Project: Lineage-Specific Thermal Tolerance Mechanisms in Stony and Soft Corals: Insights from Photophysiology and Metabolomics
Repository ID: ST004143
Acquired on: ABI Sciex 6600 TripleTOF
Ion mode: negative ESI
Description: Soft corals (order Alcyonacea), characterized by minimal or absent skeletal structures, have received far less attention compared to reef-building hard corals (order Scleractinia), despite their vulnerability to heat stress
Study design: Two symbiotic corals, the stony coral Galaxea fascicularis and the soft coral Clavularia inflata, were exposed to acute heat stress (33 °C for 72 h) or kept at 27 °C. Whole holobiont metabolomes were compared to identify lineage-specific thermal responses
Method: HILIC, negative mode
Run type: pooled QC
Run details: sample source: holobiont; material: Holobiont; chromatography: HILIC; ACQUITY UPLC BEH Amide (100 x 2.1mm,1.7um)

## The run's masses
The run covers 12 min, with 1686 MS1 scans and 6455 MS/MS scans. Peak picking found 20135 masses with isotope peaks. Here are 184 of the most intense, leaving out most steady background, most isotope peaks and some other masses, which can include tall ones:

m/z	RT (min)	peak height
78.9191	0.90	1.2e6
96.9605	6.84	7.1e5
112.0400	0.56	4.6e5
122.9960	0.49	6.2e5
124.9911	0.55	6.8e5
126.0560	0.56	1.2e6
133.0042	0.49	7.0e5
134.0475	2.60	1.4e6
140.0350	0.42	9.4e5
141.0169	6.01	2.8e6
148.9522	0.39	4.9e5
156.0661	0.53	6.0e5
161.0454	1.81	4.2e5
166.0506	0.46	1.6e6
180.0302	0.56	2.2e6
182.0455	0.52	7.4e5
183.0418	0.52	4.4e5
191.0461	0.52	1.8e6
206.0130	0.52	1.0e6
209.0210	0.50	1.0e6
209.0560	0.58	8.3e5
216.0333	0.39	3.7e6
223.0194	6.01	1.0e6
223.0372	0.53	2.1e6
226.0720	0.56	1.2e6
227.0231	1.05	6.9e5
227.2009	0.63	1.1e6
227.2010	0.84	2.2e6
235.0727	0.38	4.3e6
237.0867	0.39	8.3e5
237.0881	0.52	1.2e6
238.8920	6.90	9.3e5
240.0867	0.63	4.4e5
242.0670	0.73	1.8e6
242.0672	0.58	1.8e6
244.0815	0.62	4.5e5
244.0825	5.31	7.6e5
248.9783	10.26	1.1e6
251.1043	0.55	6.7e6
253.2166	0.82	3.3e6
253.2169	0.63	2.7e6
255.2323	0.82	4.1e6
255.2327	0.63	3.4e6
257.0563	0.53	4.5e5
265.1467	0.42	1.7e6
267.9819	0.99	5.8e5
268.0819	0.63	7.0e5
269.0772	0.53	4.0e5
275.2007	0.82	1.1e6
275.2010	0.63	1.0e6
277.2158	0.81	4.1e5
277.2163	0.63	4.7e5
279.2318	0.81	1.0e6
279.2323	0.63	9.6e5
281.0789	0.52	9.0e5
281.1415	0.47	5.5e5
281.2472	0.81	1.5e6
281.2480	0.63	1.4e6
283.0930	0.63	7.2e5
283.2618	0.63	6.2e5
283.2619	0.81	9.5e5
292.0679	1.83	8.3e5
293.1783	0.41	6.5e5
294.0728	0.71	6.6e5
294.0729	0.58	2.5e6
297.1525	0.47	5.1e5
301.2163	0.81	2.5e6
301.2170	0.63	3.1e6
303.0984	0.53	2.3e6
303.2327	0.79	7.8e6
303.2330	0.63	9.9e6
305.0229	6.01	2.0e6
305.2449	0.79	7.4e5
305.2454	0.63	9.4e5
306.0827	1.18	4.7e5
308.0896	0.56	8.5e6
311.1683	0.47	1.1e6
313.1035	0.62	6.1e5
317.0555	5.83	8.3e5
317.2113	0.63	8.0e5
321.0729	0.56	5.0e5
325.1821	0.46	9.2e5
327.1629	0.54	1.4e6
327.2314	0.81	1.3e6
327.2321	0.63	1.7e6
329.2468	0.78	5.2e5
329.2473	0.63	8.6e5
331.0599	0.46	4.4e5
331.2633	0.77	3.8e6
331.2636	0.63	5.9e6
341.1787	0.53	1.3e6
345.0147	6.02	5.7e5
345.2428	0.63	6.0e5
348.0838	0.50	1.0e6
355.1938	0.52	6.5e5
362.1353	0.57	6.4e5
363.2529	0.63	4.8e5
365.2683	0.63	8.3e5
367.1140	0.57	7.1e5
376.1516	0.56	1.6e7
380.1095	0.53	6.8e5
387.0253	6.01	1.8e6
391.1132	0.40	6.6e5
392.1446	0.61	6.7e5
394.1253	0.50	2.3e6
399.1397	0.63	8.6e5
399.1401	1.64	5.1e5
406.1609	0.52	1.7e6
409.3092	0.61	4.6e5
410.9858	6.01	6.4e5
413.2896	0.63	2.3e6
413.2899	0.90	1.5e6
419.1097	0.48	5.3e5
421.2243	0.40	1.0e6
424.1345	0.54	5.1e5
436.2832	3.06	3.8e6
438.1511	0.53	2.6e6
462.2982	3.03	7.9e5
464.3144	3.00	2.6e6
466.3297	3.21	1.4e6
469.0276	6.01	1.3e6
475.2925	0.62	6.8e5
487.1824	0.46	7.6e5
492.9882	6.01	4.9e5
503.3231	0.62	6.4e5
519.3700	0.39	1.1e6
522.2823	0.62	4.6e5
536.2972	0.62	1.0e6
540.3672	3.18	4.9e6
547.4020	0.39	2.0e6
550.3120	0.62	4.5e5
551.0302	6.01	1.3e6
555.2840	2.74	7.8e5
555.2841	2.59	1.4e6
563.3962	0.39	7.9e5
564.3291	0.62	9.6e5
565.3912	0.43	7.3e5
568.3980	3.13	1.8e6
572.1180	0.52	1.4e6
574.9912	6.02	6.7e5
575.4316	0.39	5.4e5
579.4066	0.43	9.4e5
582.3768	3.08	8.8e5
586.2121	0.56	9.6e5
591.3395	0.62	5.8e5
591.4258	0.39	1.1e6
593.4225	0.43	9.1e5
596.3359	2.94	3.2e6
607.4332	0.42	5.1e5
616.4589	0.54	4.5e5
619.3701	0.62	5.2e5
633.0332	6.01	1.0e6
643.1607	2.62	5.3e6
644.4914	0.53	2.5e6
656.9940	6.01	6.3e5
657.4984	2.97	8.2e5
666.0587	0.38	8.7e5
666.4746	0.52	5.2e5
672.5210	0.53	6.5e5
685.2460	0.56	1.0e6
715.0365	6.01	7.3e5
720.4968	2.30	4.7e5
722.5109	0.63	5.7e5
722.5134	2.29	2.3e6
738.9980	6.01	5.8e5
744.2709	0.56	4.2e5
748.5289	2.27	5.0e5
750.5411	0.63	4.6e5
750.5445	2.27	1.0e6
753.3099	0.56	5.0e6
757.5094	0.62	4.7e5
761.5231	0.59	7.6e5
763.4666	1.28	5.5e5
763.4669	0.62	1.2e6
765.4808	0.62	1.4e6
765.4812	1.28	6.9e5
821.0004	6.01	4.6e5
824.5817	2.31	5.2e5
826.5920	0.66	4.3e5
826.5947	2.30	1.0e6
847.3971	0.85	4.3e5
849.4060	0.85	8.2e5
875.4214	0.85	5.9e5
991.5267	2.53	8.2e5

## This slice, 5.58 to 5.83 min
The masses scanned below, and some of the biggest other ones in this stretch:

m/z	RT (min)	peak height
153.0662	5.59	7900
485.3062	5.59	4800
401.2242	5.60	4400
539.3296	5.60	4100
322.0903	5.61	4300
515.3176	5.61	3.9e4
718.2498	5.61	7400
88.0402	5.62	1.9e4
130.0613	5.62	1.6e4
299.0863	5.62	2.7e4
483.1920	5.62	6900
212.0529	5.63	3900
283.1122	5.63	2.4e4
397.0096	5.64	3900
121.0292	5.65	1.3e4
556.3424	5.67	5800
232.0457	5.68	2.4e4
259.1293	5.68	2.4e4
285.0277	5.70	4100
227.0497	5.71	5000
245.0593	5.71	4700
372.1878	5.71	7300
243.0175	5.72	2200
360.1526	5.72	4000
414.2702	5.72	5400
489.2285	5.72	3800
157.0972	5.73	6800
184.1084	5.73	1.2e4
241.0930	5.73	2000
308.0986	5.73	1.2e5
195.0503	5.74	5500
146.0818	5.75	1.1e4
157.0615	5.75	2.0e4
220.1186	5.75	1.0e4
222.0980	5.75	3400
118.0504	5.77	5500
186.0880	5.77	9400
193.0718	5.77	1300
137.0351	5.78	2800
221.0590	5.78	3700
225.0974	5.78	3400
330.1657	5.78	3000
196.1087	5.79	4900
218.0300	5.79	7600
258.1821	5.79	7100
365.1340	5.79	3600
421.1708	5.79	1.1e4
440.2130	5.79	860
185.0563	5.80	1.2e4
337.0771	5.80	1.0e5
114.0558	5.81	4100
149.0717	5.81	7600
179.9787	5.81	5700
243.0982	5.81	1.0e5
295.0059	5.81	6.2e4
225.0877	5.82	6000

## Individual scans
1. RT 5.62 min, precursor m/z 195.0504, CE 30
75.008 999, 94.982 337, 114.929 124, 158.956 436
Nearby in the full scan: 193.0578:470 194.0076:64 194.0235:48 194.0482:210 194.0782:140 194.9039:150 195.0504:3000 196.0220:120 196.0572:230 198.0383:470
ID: Ion formula probably C6H11O7-.

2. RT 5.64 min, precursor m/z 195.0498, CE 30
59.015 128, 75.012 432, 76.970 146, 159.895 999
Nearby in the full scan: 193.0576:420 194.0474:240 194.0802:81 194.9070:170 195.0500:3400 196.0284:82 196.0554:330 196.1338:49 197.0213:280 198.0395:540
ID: Ion formula probably C6H11O7-. Some main peaks are unassigned, so the spectrum may be mixed.

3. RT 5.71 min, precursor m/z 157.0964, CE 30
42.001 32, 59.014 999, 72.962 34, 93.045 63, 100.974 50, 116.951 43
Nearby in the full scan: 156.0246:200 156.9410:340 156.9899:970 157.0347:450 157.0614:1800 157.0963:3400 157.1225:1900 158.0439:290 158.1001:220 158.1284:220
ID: C7H13N2O2-; most likely C7H14N2O2 as [M-H]-. No structure assigned. A better scan would help confirm this. The spectrum may be mixed.

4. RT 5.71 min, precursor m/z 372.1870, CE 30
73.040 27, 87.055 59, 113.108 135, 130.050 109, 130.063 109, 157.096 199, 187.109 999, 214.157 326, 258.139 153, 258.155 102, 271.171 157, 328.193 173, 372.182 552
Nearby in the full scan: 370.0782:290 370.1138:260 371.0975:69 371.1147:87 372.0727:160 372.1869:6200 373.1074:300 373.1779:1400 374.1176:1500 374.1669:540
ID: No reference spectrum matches. Formula: undetermined. Small ions: 113.108 C6H13N2-, 87.055 C3H7N2O-.

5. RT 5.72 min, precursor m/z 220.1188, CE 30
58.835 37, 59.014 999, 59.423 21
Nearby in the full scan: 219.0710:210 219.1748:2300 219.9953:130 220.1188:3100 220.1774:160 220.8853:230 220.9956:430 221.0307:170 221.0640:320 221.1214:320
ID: C9H18NO5-; most likely C9H19NO5 as [M-H]-. No structure assigned. A better scan would help confirm this.

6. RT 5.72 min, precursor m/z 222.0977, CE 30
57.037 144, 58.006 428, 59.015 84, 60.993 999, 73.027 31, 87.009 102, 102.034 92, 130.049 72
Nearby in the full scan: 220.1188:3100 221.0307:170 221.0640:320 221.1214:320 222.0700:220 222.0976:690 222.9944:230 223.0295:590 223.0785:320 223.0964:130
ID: Ion formula probably C8H16NO6-.

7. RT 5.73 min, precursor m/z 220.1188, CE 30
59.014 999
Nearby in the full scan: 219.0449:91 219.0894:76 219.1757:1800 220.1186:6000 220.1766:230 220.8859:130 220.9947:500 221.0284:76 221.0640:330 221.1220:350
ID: C9H18NO5-; most likely C9H19NO5 as [M-H]-. No structure assigned. A better scan would help confirm this.

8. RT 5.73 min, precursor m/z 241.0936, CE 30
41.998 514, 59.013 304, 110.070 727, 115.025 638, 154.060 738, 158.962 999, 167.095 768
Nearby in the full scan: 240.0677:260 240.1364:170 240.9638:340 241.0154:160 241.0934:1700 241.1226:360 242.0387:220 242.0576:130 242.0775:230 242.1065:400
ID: Ion formula probably C9H13N4O4-.

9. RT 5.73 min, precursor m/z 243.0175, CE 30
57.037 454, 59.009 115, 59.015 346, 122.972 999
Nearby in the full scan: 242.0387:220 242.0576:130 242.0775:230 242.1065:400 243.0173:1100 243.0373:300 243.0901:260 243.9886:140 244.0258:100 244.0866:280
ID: Ion formula probably C6H11O8S-. Some main peaks are unassigned, so the spectrum may be mixed.

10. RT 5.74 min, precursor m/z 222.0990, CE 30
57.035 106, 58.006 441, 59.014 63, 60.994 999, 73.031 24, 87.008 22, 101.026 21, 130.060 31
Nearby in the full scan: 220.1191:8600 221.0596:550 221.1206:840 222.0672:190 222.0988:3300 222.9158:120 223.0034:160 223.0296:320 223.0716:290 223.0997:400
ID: Ion formula probably C8H16NO6-.

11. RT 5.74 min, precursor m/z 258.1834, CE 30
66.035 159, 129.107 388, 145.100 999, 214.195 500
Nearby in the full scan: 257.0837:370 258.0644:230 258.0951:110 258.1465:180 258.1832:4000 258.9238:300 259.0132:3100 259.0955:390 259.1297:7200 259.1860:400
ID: Ion formula probably C12H24N3O3-. A better scan would help confirm this. Some main peaks are unassigned, so the spectrum may be mixed.

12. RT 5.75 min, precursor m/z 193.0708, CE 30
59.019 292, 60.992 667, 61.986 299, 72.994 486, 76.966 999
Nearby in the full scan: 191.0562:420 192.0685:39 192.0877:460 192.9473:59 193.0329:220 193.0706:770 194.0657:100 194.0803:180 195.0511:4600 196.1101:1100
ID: Ion formula probably C7H13O6-. Some main peaks are unassigned, so the spectrum may be mixed.

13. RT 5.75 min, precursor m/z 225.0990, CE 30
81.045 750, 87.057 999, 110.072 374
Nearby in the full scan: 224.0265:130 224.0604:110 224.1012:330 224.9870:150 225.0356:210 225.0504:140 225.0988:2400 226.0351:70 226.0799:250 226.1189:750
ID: C9H13N4O3-; most likely C9H14N4O3 as [M-H]-. No structure assigned. Likely class: Carboxylic acids and derivatives.
Possible structures for C9H14N4O3 [M-H]- (probability): Alanylhistidine, CC(N)C(=O)NC(Cc1cnc[nH]1)C(=O)O (28%); Carnosine, NCCC(=O)NC(Cc1cnc[nH]1)C(=O)O (7%); none of these (65%)

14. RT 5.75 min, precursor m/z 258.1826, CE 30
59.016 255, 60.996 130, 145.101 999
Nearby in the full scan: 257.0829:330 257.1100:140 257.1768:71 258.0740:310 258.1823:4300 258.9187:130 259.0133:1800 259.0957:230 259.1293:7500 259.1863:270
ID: Ion formula C12H24N3O3-; adduct and structure open. A better scan would help confirm this. Some main peaks are unassigned, so the spectrum may be mixed.

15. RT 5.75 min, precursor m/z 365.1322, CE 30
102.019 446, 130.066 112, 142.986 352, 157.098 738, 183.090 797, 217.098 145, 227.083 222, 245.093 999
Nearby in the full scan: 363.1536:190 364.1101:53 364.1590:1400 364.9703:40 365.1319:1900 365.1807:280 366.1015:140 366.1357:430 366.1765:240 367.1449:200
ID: [M-H]- of C17H22N2O7; best candidate, uncertain: Tryptophan 2-C-mannoside, NC(Cc1c(C2OC(CO)C(O)C(O)C2O)[nH]c2ccccc12)C(=O)O. A better scan would help confirm this.
Possible structures for C17H22N2O7 [M-H]- (probability): Tryptophan 2-C-mannoside, NC(Cc1c(C2OC(CO)C(O)C(O)C2O)[nH]c2ccccc12)C(=O)O (61%); O=C(O)C1Cc2c([nH]c3ccccc23)C(C(O)C(O)C(O)C(O)CO)N1 (4%); NC(Cc1c[nH]c2ccccc12)C(=O)C(O)C(=O)C(O)C(O)C(O)CO (3%); none of these (32%)

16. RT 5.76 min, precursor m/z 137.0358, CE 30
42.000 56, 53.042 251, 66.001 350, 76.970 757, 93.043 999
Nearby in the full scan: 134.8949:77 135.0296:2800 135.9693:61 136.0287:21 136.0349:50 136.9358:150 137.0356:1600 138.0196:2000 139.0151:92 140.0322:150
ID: Ion formula probably C6H5N2O2-.

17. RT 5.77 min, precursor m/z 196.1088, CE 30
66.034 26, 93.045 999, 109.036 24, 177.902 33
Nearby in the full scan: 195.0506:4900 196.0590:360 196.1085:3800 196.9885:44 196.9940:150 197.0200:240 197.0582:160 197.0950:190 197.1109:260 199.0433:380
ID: C9H14N3O2-; most likely C9H15N3O2 as [M-H]-. No structure assigned. Likely class: Carboxylic acids and derivatives.
Possible structures for C9H15N3O2 [M-H]- (probability): Hercynine, C[N+](C)(C)C(Cc1cnc[nH]1)C(=O)[O-] (45%); 3-(1H-imidazol-5-yl)-2-(propylamino)propanoic acid, CCCNC(Cc1cnc[nH]1)C(=O)O (3%); none of these (52%)

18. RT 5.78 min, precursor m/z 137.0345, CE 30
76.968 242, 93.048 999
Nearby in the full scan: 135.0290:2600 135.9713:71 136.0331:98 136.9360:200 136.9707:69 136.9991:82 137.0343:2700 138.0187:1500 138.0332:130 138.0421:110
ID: Ion formula C6H5N2O2-; adduct and structure open. Possibly formed in the source.

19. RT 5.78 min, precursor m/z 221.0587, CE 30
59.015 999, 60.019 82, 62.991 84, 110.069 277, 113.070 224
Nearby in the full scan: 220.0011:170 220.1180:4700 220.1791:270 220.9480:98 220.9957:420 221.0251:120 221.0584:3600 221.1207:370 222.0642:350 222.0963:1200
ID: C7H13N2O4S-; most likely C7H14N2O4S as [M-H]-. No structure assigned. Likely class: Carboxylic acids and derivatives.

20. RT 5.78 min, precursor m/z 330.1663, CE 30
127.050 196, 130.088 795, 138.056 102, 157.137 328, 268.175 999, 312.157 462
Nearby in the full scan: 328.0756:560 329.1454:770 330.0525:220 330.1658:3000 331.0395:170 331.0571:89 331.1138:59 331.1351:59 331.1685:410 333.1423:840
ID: Ion formula probably C14H24N3O6-.
Possible structures for C14H25N3O6 [M-H]- (probability): Glu-Ala-Leu, CC(C)CC(NC(=O)C(C)NC(=O)C(N)CCC(=O)O)C(=O)O (34%); Ala-Glu-Ile, CCC(C)C(NC(=O)C(CCC(=O)O)NC(=O)C(C)N)C(=O)O (3%); none of these (63%)

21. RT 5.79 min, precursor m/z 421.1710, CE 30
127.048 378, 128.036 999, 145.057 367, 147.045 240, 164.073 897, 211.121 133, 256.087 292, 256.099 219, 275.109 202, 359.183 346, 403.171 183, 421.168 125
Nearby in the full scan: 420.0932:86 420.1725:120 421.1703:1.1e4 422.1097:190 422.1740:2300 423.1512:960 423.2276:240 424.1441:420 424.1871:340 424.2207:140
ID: C19H25N4O7-; most likely C19H26N4O7 as [M-H]-. No structure assigned. A better scan would help confirm this.
Possible structures for C19H26N4O7 [M-H]- (probability): Gln-Glu-Phe, NC(=O)CCC(N)C(=O)NC(CCC(=O)O)C(=O)NC(Cc1ccccc1)C(=O)O (40%); none of these (60%)

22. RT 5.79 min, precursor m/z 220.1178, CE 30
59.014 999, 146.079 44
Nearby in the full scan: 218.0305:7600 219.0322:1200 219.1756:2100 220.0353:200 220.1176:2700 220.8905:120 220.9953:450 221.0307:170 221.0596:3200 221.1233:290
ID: C9H18NO5-; most likely C9H19NO5 as [M-H]-. No structure assigned. A better scan would help confirm this.

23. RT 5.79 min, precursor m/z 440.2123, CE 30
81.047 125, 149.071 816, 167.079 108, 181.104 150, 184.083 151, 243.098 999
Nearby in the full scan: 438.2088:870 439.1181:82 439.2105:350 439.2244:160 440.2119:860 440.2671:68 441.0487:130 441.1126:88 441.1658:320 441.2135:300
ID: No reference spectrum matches. Candidate ion formulas, none certain: C23H30N5O2S-, score 0.16. Small ions: 81.047 C4H5N2-.

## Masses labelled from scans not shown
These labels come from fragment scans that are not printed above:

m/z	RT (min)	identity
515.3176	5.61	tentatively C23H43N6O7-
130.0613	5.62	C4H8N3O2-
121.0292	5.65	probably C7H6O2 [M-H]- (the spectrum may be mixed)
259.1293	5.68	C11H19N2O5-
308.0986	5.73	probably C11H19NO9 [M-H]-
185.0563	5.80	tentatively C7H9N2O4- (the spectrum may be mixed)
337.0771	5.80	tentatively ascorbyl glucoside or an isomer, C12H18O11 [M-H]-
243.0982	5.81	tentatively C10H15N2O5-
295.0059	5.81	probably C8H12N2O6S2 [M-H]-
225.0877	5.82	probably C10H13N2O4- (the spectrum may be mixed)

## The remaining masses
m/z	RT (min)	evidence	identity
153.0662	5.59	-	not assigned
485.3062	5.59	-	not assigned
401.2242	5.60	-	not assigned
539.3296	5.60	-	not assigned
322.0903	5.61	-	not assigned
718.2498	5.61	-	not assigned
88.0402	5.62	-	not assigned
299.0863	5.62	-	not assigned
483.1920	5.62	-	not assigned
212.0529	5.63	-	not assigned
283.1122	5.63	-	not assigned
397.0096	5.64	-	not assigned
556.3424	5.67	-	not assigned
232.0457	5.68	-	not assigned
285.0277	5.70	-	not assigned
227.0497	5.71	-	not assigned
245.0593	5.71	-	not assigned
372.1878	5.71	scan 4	not assigned
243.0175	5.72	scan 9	tentatively C6H11O8S- (the spectrum may be mixed)
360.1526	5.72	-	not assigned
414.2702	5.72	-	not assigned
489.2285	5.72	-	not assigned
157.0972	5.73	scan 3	probably C7H14N2O2 [M-H]- (the spectrum may be mixed)
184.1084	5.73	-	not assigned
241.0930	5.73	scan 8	tentatively C9H13N4O4-
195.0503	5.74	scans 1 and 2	tentatively C6H11O7-
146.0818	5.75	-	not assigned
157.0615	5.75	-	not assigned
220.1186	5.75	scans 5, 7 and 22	probably C9H19NO5 [M-H]-
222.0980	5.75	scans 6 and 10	tentatively C8H16NO6-
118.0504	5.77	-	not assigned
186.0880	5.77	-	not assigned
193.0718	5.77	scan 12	tentatively C7H13O6- (the spectrum may be mixed)
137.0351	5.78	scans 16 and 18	tentatively C6H5N2O2-
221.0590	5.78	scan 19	probably C7H14N2O4S [M-H]-
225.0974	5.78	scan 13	probably C9H14N4O3 [M-H]-
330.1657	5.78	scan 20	tentatively C14H24N3O6-
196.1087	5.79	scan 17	probably C9H15N3O2 [M-H]-
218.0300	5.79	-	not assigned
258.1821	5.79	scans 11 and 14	tentatively C12H24N3O3- (the spectrum may be mixed)
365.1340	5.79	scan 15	tentatively Tryptophan 2-C-mannoside, C17H22N2O7 [M-H]-
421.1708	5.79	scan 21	probably C19H26N4O7 [M-H]-
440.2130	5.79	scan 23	not assigned
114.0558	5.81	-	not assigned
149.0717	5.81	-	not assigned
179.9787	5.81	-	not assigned